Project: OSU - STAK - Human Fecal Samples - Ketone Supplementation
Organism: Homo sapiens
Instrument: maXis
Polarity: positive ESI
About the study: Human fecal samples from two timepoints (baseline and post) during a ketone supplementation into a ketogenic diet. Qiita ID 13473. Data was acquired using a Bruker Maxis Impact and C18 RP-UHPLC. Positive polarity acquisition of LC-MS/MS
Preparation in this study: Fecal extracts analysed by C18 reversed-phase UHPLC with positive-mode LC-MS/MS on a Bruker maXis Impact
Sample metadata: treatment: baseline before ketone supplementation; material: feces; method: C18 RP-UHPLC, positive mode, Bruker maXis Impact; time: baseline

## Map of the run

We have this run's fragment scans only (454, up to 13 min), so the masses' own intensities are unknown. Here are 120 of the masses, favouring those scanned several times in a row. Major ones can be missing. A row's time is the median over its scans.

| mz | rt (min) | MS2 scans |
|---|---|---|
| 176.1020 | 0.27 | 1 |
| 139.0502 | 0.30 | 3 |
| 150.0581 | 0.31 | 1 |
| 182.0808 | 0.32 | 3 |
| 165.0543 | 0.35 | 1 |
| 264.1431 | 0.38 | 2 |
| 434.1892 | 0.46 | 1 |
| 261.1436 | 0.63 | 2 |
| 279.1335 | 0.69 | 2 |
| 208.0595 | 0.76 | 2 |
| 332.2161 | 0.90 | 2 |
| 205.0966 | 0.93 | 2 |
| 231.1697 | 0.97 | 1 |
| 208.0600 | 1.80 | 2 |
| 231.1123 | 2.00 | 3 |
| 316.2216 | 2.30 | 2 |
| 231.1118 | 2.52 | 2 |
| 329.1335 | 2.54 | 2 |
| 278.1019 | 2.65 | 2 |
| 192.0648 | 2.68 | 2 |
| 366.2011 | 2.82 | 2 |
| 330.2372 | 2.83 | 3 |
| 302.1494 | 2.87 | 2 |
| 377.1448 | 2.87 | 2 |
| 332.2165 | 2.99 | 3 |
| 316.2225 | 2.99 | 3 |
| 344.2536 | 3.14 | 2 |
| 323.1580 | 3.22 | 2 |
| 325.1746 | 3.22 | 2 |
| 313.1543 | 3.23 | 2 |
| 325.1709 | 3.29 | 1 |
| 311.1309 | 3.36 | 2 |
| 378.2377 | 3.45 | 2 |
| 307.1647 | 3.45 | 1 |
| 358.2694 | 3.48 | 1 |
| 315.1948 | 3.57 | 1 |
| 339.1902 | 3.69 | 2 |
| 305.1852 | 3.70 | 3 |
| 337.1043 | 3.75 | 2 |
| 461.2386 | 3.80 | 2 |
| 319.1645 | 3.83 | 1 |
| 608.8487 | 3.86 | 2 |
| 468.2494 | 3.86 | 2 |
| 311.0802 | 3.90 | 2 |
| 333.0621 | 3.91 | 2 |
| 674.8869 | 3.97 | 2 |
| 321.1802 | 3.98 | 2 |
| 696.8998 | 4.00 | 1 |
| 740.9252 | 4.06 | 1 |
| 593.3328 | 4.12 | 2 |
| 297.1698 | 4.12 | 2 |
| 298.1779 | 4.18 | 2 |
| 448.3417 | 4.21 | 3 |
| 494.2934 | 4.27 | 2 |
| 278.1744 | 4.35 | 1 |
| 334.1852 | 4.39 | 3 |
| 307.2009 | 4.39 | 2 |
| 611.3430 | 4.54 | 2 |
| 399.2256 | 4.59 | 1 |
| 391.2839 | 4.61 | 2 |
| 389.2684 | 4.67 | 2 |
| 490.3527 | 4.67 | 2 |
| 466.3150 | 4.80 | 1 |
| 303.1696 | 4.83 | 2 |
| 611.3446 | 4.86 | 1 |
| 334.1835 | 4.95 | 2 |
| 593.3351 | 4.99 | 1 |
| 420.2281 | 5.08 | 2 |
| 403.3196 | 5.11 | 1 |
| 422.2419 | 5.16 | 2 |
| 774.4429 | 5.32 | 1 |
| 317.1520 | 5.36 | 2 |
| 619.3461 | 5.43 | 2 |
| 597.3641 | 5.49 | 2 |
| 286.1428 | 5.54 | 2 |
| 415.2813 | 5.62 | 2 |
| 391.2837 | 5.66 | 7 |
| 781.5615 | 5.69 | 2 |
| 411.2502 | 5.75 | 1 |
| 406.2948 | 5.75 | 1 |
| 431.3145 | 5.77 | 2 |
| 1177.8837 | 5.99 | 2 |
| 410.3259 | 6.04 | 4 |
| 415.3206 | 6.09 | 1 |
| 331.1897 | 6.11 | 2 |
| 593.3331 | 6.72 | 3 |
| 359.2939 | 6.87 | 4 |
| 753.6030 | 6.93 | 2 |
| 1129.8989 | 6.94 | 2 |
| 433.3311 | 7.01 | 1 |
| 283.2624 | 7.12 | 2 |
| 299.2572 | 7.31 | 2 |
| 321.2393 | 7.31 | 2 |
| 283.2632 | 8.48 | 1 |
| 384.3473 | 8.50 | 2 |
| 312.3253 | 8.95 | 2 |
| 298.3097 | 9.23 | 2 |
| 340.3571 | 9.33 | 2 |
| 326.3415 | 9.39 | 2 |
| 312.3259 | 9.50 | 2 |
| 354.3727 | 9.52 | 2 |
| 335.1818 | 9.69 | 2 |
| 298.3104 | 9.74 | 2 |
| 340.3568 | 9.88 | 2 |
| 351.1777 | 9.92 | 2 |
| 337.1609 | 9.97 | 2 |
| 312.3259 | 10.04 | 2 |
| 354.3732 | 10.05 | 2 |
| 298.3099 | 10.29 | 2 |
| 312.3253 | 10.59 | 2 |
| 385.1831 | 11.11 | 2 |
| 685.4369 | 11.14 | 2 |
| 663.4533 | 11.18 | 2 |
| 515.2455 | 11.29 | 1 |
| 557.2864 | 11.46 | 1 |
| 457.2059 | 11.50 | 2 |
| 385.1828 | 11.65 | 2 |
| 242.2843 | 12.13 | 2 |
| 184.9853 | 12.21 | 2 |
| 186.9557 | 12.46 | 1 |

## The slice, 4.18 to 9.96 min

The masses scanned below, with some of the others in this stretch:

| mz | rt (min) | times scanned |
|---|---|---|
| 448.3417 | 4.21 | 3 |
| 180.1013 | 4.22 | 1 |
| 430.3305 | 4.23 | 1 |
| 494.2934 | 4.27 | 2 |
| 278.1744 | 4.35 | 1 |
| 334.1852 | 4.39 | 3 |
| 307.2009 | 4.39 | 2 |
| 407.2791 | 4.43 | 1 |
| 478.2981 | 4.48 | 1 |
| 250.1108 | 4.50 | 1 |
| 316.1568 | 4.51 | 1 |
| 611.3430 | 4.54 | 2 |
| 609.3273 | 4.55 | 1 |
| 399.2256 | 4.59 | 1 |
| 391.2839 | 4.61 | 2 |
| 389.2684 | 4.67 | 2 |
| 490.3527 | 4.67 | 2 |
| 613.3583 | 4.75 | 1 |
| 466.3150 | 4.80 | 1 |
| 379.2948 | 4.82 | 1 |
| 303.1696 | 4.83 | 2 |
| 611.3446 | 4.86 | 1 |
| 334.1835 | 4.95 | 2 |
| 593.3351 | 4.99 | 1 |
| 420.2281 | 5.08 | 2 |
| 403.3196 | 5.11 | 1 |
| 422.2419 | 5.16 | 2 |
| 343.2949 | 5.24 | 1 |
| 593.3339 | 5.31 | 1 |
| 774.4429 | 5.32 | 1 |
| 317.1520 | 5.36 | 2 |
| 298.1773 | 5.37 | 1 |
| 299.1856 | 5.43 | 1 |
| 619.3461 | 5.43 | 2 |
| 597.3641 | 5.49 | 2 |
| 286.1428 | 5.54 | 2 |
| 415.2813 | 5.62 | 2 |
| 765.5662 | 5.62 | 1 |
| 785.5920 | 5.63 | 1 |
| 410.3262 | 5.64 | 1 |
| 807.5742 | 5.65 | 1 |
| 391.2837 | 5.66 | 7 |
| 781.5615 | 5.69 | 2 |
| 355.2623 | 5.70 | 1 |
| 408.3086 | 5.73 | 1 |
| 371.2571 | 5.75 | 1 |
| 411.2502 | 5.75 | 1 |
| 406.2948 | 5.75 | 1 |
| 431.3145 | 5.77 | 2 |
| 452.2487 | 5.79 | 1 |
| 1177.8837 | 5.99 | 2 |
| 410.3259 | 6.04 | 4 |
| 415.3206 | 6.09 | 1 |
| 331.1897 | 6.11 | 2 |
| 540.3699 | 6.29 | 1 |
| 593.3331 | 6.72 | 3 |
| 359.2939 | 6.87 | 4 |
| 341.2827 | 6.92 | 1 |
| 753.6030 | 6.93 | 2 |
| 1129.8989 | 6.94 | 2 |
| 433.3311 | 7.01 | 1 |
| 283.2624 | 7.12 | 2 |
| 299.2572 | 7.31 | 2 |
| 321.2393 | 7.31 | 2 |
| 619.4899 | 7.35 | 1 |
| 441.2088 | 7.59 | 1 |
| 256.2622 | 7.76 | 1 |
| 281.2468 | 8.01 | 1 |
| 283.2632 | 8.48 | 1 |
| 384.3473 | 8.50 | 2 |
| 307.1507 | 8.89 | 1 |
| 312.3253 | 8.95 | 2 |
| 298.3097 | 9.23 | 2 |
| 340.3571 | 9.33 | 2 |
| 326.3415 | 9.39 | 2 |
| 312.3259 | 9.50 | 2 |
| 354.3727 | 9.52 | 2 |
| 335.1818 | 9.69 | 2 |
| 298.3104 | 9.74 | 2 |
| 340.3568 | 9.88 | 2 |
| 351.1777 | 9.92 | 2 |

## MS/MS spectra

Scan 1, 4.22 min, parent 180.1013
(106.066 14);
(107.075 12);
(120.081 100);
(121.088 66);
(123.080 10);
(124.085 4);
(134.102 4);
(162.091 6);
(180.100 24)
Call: Fragments: 162.091 C10H12NO+, 123.080 C8H11O+, 120.081 C8H10N+. The ion is C10H14NO2+.

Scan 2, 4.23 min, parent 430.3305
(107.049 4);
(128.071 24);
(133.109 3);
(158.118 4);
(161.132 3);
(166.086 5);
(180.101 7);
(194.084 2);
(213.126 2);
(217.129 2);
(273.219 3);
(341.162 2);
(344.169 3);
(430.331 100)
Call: The ion is C27H44NO3+.

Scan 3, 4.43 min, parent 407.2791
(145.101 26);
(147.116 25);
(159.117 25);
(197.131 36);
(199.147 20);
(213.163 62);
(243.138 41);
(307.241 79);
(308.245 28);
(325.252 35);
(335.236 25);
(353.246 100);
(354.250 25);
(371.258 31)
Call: Fragment formulas: 353.246 C24H33O2+, 325.252 C23H33O+, 307.241 C23H31+, 213.163 C16H21+. Neutral formula C24H38O5 ([M+H]+); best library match 3-alpha-7-beta-12-keto, SMILES CC(CCC(=O)O)C1CCC2C3C(O)CC4CC(O)CCC4(C)C3CC(=O)C12C. Isomers are not excluded.

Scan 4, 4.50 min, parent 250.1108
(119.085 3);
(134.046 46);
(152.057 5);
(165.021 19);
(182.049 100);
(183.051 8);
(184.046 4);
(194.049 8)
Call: Fragment formulas: 194.049 C7H8N5S+, 182.049 C6H8N5S+, 134.046 C5H4N5+. C11H16N5S+; most likely C11H15N5S as [M+H]+. No structure assigned.
Candidates for C11H15N5S [M+H]+, with the chance of each: N-(3-methylbut-2-enyl)-2-methylsulfanyl-7H-purin-6-amine, CSc1nc(NCC=C(C)C)c2[nH]cnc2n1 (34%); not listed (66%)

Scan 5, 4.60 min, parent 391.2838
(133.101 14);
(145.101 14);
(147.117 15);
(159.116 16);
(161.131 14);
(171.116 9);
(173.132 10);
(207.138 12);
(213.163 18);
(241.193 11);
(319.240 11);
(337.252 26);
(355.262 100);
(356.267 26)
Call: [M+H-H2O]+, C24H40O5, CC(CCC(=O)O)C1CCC2C3C(O)CC4CC(O)CCC4(C)C3CC(O)C12C, cholic acid [level 2] Alternative with the same formula: Cygnocholic acid (CC(CCC(=O)O)C1CC(O)C2C3C(O)CC4CC(O)CCC4(C)C3CCC12C).

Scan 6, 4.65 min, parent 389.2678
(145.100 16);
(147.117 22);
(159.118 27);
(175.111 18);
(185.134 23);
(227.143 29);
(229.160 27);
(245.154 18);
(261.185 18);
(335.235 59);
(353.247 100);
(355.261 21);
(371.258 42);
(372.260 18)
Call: The ion is C24H37O4+.

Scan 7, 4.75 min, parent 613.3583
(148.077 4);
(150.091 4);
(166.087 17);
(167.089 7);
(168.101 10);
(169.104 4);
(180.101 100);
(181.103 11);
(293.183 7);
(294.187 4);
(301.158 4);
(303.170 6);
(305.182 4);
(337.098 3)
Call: Peaks explained: 305.182 C12H25N4O5+, 303.170 C17H23N2O3+, 293.183 C11H25N4O5+, 180.101 C10H14NO2+, 168.101 C9H14NO2+, 166.087 C9H12NO2+. C33H49N4O7+; most likely C33H48N4O7 as [M+H]+. No structure assigned. Likely class: Tetrapyrroles and derivatives.

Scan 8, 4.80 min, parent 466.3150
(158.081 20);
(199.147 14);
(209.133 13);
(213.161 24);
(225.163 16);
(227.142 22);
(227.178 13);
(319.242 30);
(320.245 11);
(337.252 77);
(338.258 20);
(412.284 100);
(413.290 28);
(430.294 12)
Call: Peaks explained: 412.284 C26H38NO3+, 337.252 C24H33O+, 319.242 C24H31+, 227.142 C16H19O+. [M+H]+ of C26H43NO6. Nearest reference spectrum glycocholic acid, CC(CCC(=O)NCC(=O)O)C1CCC2C3C(O)CC4CC(O)CCC4(C)C3CC(O)C12C; the fit is partial, so an isomer is as likely.

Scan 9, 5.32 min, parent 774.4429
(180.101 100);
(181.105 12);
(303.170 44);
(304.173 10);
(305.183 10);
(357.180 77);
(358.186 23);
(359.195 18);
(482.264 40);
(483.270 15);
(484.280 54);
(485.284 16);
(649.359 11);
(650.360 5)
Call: Peaks explained: 484.280 C27H38N3O5+, 357.180 C20H25N2O4+, 180.101 C10H14NO2+. Best ion formula, uncertain: C43H60N5O8+.

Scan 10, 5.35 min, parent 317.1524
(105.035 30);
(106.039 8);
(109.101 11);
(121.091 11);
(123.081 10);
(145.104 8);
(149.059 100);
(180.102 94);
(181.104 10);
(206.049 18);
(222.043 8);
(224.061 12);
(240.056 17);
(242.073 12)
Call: Fragments with one fitting formula: 123.081 C8H11O+, 109.101 C8H13+. Tentative formulas, best first: C14H25N2O4S+, score 0.10.

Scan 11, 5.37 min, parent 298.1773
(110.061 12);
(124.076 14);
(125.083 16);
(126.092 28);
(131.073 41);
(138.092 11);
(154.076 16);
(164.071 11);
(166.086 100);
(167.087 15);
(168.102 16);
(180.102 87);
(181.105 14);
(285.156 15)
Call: Fragments with one fitting formula: 168.102 C9H14NO2+, 138.092 C8H12NO+, 126.092 C7H12NO+, 124.076 C7H10NO+.

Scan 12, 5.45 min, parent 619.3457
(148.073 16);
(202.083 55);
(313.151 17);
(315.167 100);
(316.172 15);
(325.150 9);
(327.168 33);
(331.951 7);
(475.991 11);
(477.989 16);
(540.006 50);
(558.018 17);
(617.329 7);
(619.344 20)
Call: Fragment formulas: 327.168 C17H24N2NaO3+, 325.150 C14H21N4O5+, 202.083 C7H12N3O4+, 148.073 C7H11NNaO+. [M+Na]+ of C33H48N4O6, probably Stercobilinogen, CCC1C(=O)NC(Cc2[nH]c(Cc3[nH]c(CC4NC(=O)C(C)C4CC)c(C)c3CCC(=O)O)c(CCC(=O)O)c2C)C1C.
Candidates for C33H48N4O6 [M+Na]+, with the chance of each: Stercobilinogen, CCC1C(=O)NC(Cc2[nH]c(Cc3[nH]c(CC4NC(=O)C(C)C4CC)c(C)c3CCC(=O)O)c(CCC(=O)O)c2C)C1C (71%); not listed (29%)

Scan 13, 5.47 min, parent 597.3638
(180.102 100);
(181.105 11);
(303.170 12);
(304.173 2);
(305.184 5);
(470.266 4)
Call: Appears at about the same time as scan 12, and together they fit one molecule, C33H48N4O6, as [M+Na]+ there and [M+H]+ here. Fragments: 303.170 C17H23N2O3+, 180.102 C10H14NO2+. [M+H]+ of C33H48N4O6, probably Stercobilinogen, CCC1C(=O)NC(Cc2[nH]c(Cc3[nH]c(CC4NC(=O)C(C)C4CC)c(C)c3CCC(=O)O)c(CCC(=O)O)c2C)C1C.
Candidates for C33H48N4O6 [M+H]+, with the chance of each: Stercobilinogen, CCC1C(=O)NC(Cc2[nH]c(Cc3[nH]c(CC4NC(=O)C(C)C4CC)c(C)c3CCC(=O)O)c(CCC(=O)O)c2C)C1C (70%); not listed (30%)

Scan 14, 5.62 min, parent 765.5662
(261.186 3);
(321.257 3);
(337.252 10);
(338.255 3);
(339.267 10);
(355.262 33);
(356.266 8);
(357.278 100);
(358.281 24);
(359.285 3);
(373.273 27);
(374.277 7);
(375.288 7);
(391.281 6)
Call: Best ion formula, uncertain: C48H77O7+.

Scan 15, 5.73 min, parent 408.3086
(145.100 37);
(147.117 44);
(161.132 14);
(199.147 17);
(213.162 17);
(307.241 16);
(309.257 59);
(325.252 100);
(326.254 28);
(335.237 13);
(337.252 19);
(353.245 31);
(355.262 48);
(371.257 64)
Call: [M+NH4]+ of C24H38O4; probably 12-Ketolithocholic acid, CC(CCC(=O)O)C1CCC2C3CCC4CC(O)CCC4(C)C3CC(=O)C12C or a near isomer.
Candidates for C24H38O4 [M+NH4]+, with the chance of each: 12-Ketolithocholic acid, CC(CCC(=O)O)C1CCC2C3CCC4CC(O)CCC4(C)C3CC(=O)C12C (40%); 7alpha-hydroxy-3-oxo-5beta-cholan-24-oate, CC(CCC(=O)O)C1CCC2C3C(O)CC4CC(=O)CCC4(C)C3CCC12C (8%); 7beta-Hydroxy-12-oxo-5beta-cholan-24-oic Acid, CC(CCC(=O)O)C1CCC2C3C(O)CC4CCCCC4(C)C3CC(=O)C12C (5%); CC(CCC(=O)O)C1CCC2C3CC(=O)C4CC(O)CCC4(C)C3CCC12C (3%); not listed (44%)

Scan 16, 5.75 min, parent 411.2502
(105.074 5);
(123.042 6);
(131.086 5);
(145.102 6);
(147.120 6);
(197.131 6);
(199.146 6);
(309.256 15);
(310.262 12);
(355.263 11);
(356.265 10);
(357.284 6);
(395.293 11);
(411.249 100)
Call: Assigned ions: 131.086 C10H11+, 123.042 C5H8NaO2+. Best ion formula, uncertain: C24H36NaO4+.

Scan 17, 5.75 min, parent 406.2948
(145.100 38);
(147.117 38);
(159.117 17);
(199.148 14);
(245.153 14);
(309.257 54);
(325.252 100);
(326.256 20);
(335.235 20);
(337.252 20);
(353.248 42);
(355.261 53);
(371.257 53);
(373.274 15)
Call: Precursor loses H2O + NH3 to 371.257. Fragments: 371.257 C24H35O3+, 353.248 C24H33O2+, 325.252 C23H33O+, 309.257 C23H33+, 147.117 C11H15+, 145.100 C11H13+. C24H40NO4+; most likely C24H36O4 as [M+NH4]+. No structure assigned. Likely class: Steroids and steroid derivatives.
Candidates, with the chance of each: 3,12-Diketocholanic acid, CC(CCC(=O)O)C1CCC2C3CCC4CC(=O)CCC4(C)C3CC(=O)C12C as [M+NH4]+ (49%); CC(CCC(N)=O)C1CCC2C3C(O)CC4CC(O)CCC4(C)C3CC(=O)C12C as [M+H]+ (4%); 7,12-Dioxo-5beta-cholan-24-oic acid, CC(CCC(=O)O)C1CCC2C3C(=O)CC4CCCCC4(C)C3CC(=O)C12C as [M+NH4]+ (3%); not listed (44%)

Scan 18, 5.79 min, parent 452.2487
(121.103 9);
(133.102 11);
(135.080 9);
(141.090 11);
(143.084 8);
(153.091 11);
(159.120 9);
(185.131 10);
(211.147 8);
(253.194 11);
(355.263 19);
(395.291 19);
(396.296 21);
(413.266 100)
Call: Fragments with one fitting formula: 153.091 C9H13O2+.

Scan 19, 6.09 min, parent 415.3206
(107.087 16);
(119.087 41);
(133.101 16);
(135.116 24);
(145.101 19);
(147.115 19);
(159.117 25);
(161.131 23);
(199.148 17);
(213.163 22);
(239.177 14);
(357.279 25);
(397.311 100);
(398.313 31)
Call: Precursor loses H2O to 397.311. The ion is C27H43O3+. A better scan would help confirm this.

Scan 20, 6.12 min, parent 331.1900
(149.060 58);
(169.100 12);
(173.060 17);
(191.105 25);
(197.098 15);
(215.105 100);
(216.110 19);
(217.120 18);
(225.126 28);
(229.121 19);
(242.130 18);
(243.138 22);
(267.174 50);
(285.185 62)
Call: Precursor loses CH2O2 to 285.185, CH2O2 + H2O to 267.174. Assigned product ions: 285.185 C19H25O2+, 215.105 C14H15O2+, 149.060 C9H9O2+. Tentatively Carnosol, CC(C)c1cc2c(c(O)c1O)C13CCCC(C)(C)C1CC2OC3=O or a related isomer (C20H26O4, [M+H]+). Likely class: Prenol lipids.
Candidates for C20H26O4 [M+H]+, with the chance of each: Carnosol, CC(C)c1cc2c(c(O)c1O)C13CCCC(C)(C)C1CC2OC3=O (35%); CC(C)c1cc(O)c2c(c1O)C1CC3C(C)(C)CCCC23C(=O)O1 (7%); CC(C)c1cc2c(c(O)c1O)C1C3CCC(C)(C)C1CC2OC3=O (6%); CC(C)c1cc2c(c(O)c1O)C13CCCC(C)(COC1=O)C3CC2 (5%); CC(C)C1=CC(=O)C2=C(CCC3C(C)(C)CCCC23C(=O)O)C1=O (4%); not listed (43%)

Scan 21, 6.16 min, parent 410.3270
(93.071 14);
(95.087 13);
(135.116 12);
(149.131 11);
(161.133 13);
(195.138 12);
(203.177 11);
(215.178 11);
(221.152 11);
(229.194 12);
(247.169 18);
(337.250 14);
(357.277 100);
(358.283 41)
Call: The ion is C24H44NO4+. A better scan would help confirm this.

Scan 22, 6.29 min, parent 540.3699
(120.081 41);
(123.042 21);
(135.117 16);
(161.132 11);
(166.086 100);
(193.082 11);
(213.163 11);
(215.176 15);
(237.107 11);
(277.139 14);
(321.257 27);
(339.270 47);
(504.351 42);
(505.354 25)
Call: Precursor loses 2 H2O to 504.351. Tentatively Phe-DCA, CC(CCC(=O)NC(Cc1ccccc1)C(=O)O)C1CCC2C3CCC4CC(O)CCC4(C)C3CC(O)C12C or a related isomer (C33H49NO5, [M+H]+). This spectrum alone may not be enough to confirm it.
Candidates for C33H49NO5 [M+H]+, with the chance of each: Phe-DCA, CC(CCC(=O)NC(Cc1ccccc1)C(=O)O)C1CCC2C3CCC4CC(O)CCC4(C)C3CC(O)C12C (23%); Phenylalanine conjugated chenodeoxycholic acid, CC(CCC(=O)NC(Cc1ccccc1)C(=O)O)C1CCC2C3C(O)CC4CC(O)CCC4(C)C3CCC12C (5%); not listed (72%)

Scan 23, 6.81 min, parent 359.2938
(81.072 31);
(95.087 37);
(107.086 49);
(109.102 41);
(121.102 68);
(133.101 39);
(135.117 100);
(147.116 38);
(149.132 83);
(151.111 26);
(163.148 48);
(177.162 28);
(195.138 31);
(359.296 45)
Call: Fragments: 149.132 C11H17+, 135.117 C10H15+. Tentatively Lithocholic acid, CC(CCC(=O)O)C1CCC2C3CCC4CC(O)CCC4(C)C3CCC12C (C24H40O3, [M+H-H2O]+). Likely class: Steroids and steroid derivatives.
Candidates for C24H40O3 [M+H-H2O]+, with the chance of each: Lithocholic acid, CC(CCC(=O)O)C1CCC2C3CCC4CC(O)CCC4(C)C3CCC12C (59%); CC(CCC(=O)O)C1CCC2C3CCC4CCCC(O)C4(C)C3CCC12C (4%); 7alpha-Hydroxy-5beta-cholan-24-oic Acid, CC(CCC(=O)O)C1CCC2C3C(O)CC4CCCCC4(C)C3CCC12C (3%); not listed (34%)

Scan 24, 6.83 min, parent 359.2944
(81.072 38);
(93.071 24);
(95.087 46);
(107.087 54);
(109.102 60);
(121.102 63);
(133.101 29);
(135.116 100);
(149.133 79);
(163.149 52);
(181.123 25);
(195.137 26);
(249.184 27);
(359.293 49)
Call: Tentatively Lithocholic acid, CC(CCC(=O)O)C1CCC2C3CCC4CC(O)CCC4(C)C3CCC12C (C24H40O3, [M+H-H2O]+).
Candidates for C24H40O3 [M+H-H2O]+, with the chance of each: Lithocholic acid, CC(CCC(=O)O)C1CCC2C3CCC4CC(O)CCC4(C)C3CCC12C (60%); CC(CCC(=O)O)C1CCC2C3CCC4CCCC(O)C4(C)C3CCC12C (4%); 7alpha-Hydroxy-5beta-cholan-24-oic Acid, CC(CCC(=O)O)C1CCC2C3C(O)CC4CCCCC4(C)C3CCC12C (3%); not listed (33%)

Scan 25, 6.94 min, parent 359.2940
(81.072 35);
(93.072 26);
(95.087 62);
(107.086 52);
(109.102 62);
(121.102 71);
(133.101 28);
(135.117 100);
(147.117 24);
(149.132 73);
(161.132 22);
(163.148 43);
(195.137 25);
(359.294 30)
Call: Tentatively Lithocholic acid, CC(CCC(=O)O)C1CCC2C3CCC4CC(O)CCC4(C)C3CCC12C (C24H40O3, [M+H-H2O]+).
Candidates for C24H40O3 [M+H-H2O]+, with the chance of each: Lithocholic acid, CC(CCC(=O)O)C1CCC2C3CCC4CC(O)CCC4(C)C3CCC12C (60%); CC(CCC(=O)O)C1CCC2C3CCC4CCCC(O)C4(C)C3CCC12C (4%); 7alpha-Hydroxy-5beta-cholan-24-oic Acid, CC(CCC(=O)O)C1CCC2C3C(O)CC4CCCCC4(C)C3CCC12C (3%); not listed (33%)

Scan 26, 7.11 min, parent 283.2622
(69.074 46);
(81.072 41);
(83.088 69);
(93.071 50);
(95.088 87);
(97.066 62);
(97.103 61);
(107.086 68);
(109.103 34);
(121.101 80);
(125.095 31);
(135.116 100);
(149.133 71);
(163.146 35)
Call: The ion is C18H35O2+. A better scan would help confirm this.

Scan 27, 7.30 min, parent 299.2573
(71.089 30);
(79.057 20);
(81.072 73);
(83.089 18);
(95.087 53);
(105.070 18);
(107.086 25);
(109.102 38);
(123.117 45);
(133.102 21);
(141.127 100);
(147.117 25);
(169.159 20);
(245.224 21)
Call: Fragments with one fitting formula: 169.159 C11H21O+, 141.127 C9H17O+, 123.117 C9H15+.

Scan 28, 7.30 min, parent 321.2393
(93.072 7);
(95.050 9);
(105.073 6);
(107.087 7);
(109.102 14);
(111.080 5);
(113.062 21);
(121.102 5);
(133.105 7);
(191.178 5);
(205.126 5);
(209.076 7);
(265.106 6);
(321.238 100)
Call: The ion is C18H34NaO3+. Another ion of the same compound would help confirm this.

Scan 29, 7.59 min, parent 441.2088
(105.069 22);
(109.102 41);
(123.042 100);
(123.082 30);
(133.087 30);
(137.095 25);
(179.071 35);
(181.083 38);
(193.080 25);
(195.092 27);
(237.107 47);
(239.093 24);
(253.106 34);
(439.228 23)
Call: Fragments with one fitting formula: 109.102 C8H13+, 105.069 C8H9+.

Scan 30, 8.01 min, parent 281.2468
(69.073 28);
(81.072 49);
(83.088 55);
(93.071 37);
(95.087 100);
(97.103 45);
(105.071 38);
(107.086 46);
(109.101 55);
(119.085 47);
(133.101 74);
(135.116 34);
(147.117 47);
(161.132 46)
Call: The ion is C18H33O2+. A better scan would help confirm this.

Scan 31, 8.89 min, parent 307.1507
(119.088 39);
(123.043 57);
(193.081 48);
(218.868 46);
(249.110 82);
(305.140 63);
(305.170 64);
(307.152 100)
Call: Best ion formula, uncertain: C15H24NaO5+.

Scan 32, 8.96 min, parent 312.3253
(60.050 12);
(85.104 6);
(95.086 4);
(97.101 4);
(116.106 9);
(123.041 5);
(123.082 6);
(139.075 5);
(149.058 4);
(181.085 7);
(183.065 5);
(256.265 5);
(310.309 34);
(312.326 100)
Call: Fragments: 116.106 C6H14NO+, 95.086 C7H11+. C20H42NO+; most likely C20H41NO as [M+H]+. No structure assigned.

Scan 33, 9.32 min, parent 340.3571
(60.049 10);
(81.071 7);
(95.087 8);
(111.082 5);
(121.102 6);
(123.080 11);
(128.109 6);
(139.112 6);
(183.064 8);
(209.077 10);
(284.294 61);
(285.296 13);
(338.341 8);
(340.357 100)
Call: C22H46NO+; most likely C22H45NO as [M+H]+. No structure assigned.

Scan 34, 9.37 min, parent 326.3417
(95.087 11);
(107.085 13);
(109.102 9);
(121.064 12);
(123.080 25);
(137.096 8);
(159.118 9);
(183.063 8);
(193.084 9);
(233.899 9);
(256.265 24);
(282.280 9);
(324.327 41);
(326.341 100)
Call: Best ion formula, uncertain: C21H44NO+. A better scan would help confirm this.

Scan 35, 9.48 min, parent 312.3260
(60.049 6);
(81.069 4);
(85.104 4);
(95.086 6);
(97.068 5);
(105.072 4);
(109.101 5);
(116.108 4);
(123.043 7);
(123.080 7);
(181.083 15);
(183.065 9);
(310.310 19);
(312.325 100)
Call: Best ion formula, uncertain: C20H42NO+. A better scan would help confirm this.

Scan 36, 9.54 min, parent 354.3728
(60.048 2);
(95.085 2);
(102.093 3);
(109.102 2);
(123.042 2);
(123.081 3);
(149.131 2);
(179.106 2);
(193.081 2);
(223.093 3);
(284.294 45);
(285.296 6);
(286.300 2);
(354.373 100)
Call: [M+H]+ of C23H47NO; probably amylamine-C18:0, CCCCCCCCCCCCCCCCCC(=O)NCCCCC or a near isomer. A better scan would help confirm this.
Candidates for C23H47NO [M+H]+, with the chance of each: amylamine-C18:0, CCCCCCCCCCCCCCCCCC(=O)NCCCCC (14%); N-(3-methylbutyl)octadecanamide, CCCCCCCCCCCCCCCCCC(=O)NCCC(C)C (10%); not listed (76%)

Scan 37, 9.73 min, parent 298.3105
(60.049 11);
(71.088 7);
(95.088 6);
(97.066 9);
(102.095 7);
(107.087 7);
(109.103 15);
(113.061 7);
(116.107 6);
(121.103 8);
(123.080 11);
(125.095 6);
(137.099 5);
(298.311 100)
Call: Best ion formula, uncertain: C19H40NO+. A better scan would help confirm this.

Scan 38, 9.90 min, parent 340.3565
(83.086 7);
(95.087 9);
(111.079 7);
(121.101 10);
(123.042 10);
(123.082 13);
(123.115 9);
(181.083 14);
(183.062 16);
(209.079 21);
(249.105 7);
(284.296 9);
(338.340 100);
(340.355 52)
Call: Best ion formula, uncertain: C22H46NO+. A better scan would help confirm this.

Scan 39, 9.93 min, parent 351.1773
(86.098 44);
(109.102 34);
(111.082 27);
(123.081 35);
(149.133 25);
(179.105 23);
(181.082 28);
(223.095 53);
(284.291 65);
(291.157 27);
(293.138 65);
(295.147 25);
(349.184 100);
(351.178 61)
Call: Precursor loses C2H4O2 to 291.157. Fragments with one fitting formula: 123.081 C8H11O+.

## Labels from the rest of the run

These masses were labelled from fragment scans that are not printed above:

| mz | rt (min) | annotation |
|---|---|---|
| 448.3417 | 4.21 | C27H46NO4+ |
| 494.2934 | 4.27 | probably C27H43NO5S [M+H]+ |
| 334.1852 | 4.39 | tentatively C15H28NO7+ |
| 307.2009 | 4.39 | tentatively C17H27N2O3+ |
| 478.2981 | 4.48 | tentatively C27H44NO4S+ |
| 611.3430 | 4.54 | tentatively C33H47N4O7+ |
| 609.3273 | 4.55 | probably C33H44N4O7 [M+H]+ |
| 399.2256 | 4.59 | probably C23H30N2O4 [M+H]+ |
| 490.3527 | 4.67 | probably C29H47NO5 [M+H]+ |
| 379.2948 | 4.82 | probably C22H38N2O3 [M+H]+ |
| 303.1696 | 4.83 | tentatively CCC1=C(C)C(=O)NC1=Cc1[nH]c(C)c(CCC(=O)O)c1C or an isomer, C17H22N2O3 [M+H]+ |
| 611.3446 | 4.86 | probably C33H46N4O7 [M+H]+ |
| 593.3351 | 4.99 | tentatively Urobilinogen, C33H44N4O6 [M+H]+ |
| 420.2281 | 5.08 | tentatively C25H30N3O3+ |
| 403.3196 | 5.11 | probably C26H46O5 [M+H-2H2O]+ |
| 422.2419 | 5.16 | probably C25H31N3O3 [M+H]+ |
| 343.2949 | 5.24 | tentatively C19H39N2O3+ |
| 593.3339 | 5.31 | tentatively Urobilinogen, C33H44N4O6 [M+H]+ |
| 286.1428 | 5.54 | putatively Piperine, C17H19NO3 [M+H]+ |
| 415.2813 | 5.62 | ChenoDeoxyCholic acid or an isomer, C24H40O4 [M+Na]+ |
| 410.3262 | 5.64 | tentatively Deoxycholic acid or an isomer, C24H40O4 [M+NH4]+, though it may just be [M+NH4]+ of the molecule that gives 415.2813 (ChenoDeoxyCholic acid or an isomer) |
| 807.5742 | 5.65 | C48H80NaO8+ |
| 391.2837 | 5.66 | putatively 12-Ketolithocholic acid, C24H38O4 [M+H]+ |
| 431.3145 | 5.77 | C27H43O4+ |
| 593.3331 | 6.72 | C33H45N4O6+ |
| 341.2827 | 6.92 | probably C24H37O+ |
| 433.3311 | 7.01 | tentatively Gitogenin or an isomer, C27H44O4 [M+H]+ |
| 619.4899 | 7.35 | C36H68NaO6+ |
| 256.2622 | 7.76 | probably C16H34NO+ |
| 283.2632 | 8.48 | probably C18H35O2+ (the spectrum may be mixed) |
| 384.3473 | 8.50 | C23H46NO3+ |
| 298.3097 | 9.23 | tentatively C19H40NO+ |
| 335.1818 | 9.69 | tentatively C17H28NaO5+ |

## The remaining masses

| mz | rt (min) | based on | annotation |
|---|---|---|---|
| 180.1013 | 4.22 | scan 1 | C10H14NO2+ |
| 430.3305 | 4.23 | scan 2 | C27H44NO3+ |
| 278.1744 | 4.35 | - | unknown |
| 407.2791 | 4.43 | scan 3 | putatively 3-alpha-7-beta-12-keto, C24H38O5 [M+H]+ |
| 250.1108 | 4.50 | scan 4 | probably C11H15N5S [M+H]+ |
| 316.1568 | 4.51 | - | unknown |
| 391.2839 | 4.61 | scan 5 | putatively cholic acid or an isomer, C24H40O5 [M+H-H2O]+ |
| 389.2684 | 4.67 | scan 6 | C24H37O4+ |
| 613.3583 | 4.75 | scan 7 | probably C33H48N4O7 [M+H]+ |
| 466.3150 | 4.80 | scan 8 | tentatively glycocholic acid or an isomer, C26H43NO6 [M+H]+ |
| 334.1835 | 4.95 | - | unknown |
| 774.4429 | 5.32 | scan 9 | tentatively C43H60N5O8+ |
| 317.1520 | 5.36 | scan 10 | unknown |
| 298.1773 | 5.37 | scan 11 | unknown |
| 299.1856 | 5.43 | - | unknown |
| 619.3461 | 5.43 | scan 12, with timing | probably [M+Na]+ of the molecule that gives 597.3641 (likely Stercobilinogen) |
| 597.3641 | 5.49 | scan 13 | likely Stercobilinogen, C33H48N4O6 [M+H]+ |
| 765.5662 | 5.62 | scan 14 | tentatively C48H77O7+ |
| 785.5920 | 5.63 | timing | probably [2M+H]+ of the molecule that gives 415.2813 (ChenoDeoxyCholic acid or an isomer) |
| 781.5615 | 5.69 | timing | probably [2M+H]+ of the molecule that gives 391.2837 (putatively 12-Ketolithocholic acid) |
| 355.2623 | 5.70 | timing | probably [M+H-2H2O]+ of the molecule that gives 408.3086 (likely 12-Ketolithocholic acid or an isomer) |
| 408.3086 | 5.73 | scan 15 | likely 12-Ketolithocholic acid or an isomer, C24H38O4 [M+NH4]+ |
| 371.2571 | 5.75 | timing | probably [M+H-H2O]+ of the molecule that gives 406.2948 (C24H36O4) |
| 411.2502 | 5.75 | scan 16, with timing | probably [M+Na]+ of the molecule that gives 406.2948 (C24H36O4) |
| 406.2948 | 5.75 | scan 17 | probably C24H36O4 [M+NH4]+ |
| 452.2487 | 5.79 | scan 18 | unknown |
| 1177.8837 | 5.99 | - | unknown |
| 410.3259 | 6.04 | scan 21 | probably C24H44NO4+ |
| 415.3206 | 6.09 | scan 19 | probably C27H43O3+ |
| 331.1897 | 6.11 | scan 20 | tentatively Carnosol or an isomer, C20H26O4 [M+H]+ |
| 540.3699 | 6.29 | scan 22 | tentatively Phe-DCA or an isomer, C33H49NO5 [M+H]+ |
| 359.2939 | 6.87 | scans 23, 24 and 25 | tentatively Lithocholic acid, C24H40O3 [M+H-H2O]+ |
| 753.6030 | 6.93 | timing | probably [2M+H]+ of the molecule that gives 359.2939 (tentatively Lithocholic acid) |
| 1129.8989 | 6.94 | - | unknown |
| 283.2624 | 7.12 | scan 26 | probably C18H35O2+ |
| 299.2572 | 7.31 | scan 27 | unknown |
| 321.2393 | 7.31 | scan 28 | probably C18H34NaO3+ |
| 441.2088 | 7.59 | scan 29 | unknown |
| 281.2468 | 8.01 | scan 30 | probably C18H33O2+ |
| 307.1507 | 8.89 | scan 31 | tentatively C15H24NaO5+ |
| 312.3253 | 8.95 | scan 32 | probably C20H41NO [M+H]+ |
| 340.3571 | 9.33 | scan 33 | probably C22H45NO [M+H]+ |
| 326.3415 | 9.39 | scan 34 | tentatively C21H44NO+ |
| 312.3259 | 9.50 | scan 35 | tentatively C20H42NO+ |
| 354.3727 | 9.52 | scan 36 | likely amylamine-C18:0 or an isomer, C23H47NO [M+H]+ |
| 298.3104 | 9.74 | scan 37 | tentatively C19H40NO+ |
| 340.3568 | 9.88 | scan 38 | tentatively C22H46NO+ |
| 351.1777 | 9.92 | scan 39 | unknown |

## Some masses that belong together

- At 5.49 min, 2 masses probably come from one molecule, likely Stercobilinogen (C33H48N4O6): 597.3641 [M+H]+ and 619.3461 [M+Na]+.
- At 5.62 min, 2 masses probably come from one molecule, ChenoDeoxyCholic acid or an isomer (C24H40O4): 415.2813 [M+Na]+ and 785.5920 [2M+H]+.
- At 5.66 min, 2 masses probably come from one molecule, putatively 12-Ketolithocholic acid (C24H38O4): 391.2837 [M+H]+ and 781.5615 [2M+H]+.
- At 5.73 min, 2 masses probably come from one molecule, likely 12-Ketolithocholic acid or an isomer (C24H38O4): 408.3086 [M+NH4]+ and 355.2623 [M+H-2H2O]+.
- At 5.75 min, 3 masses probably come from one molecule, C24H36O4: 406.2948 [M+NH4]+, 411.2502 [M+Na]+ and 371.2571 [M+H-H2O]+.
- At 6.87 min, 2 masses probably come from one molecule, tentatively Lithocholic acid (C24H40O3): 359.2939 [M+H-H2O]+ and 753.6030 [2M+H]+.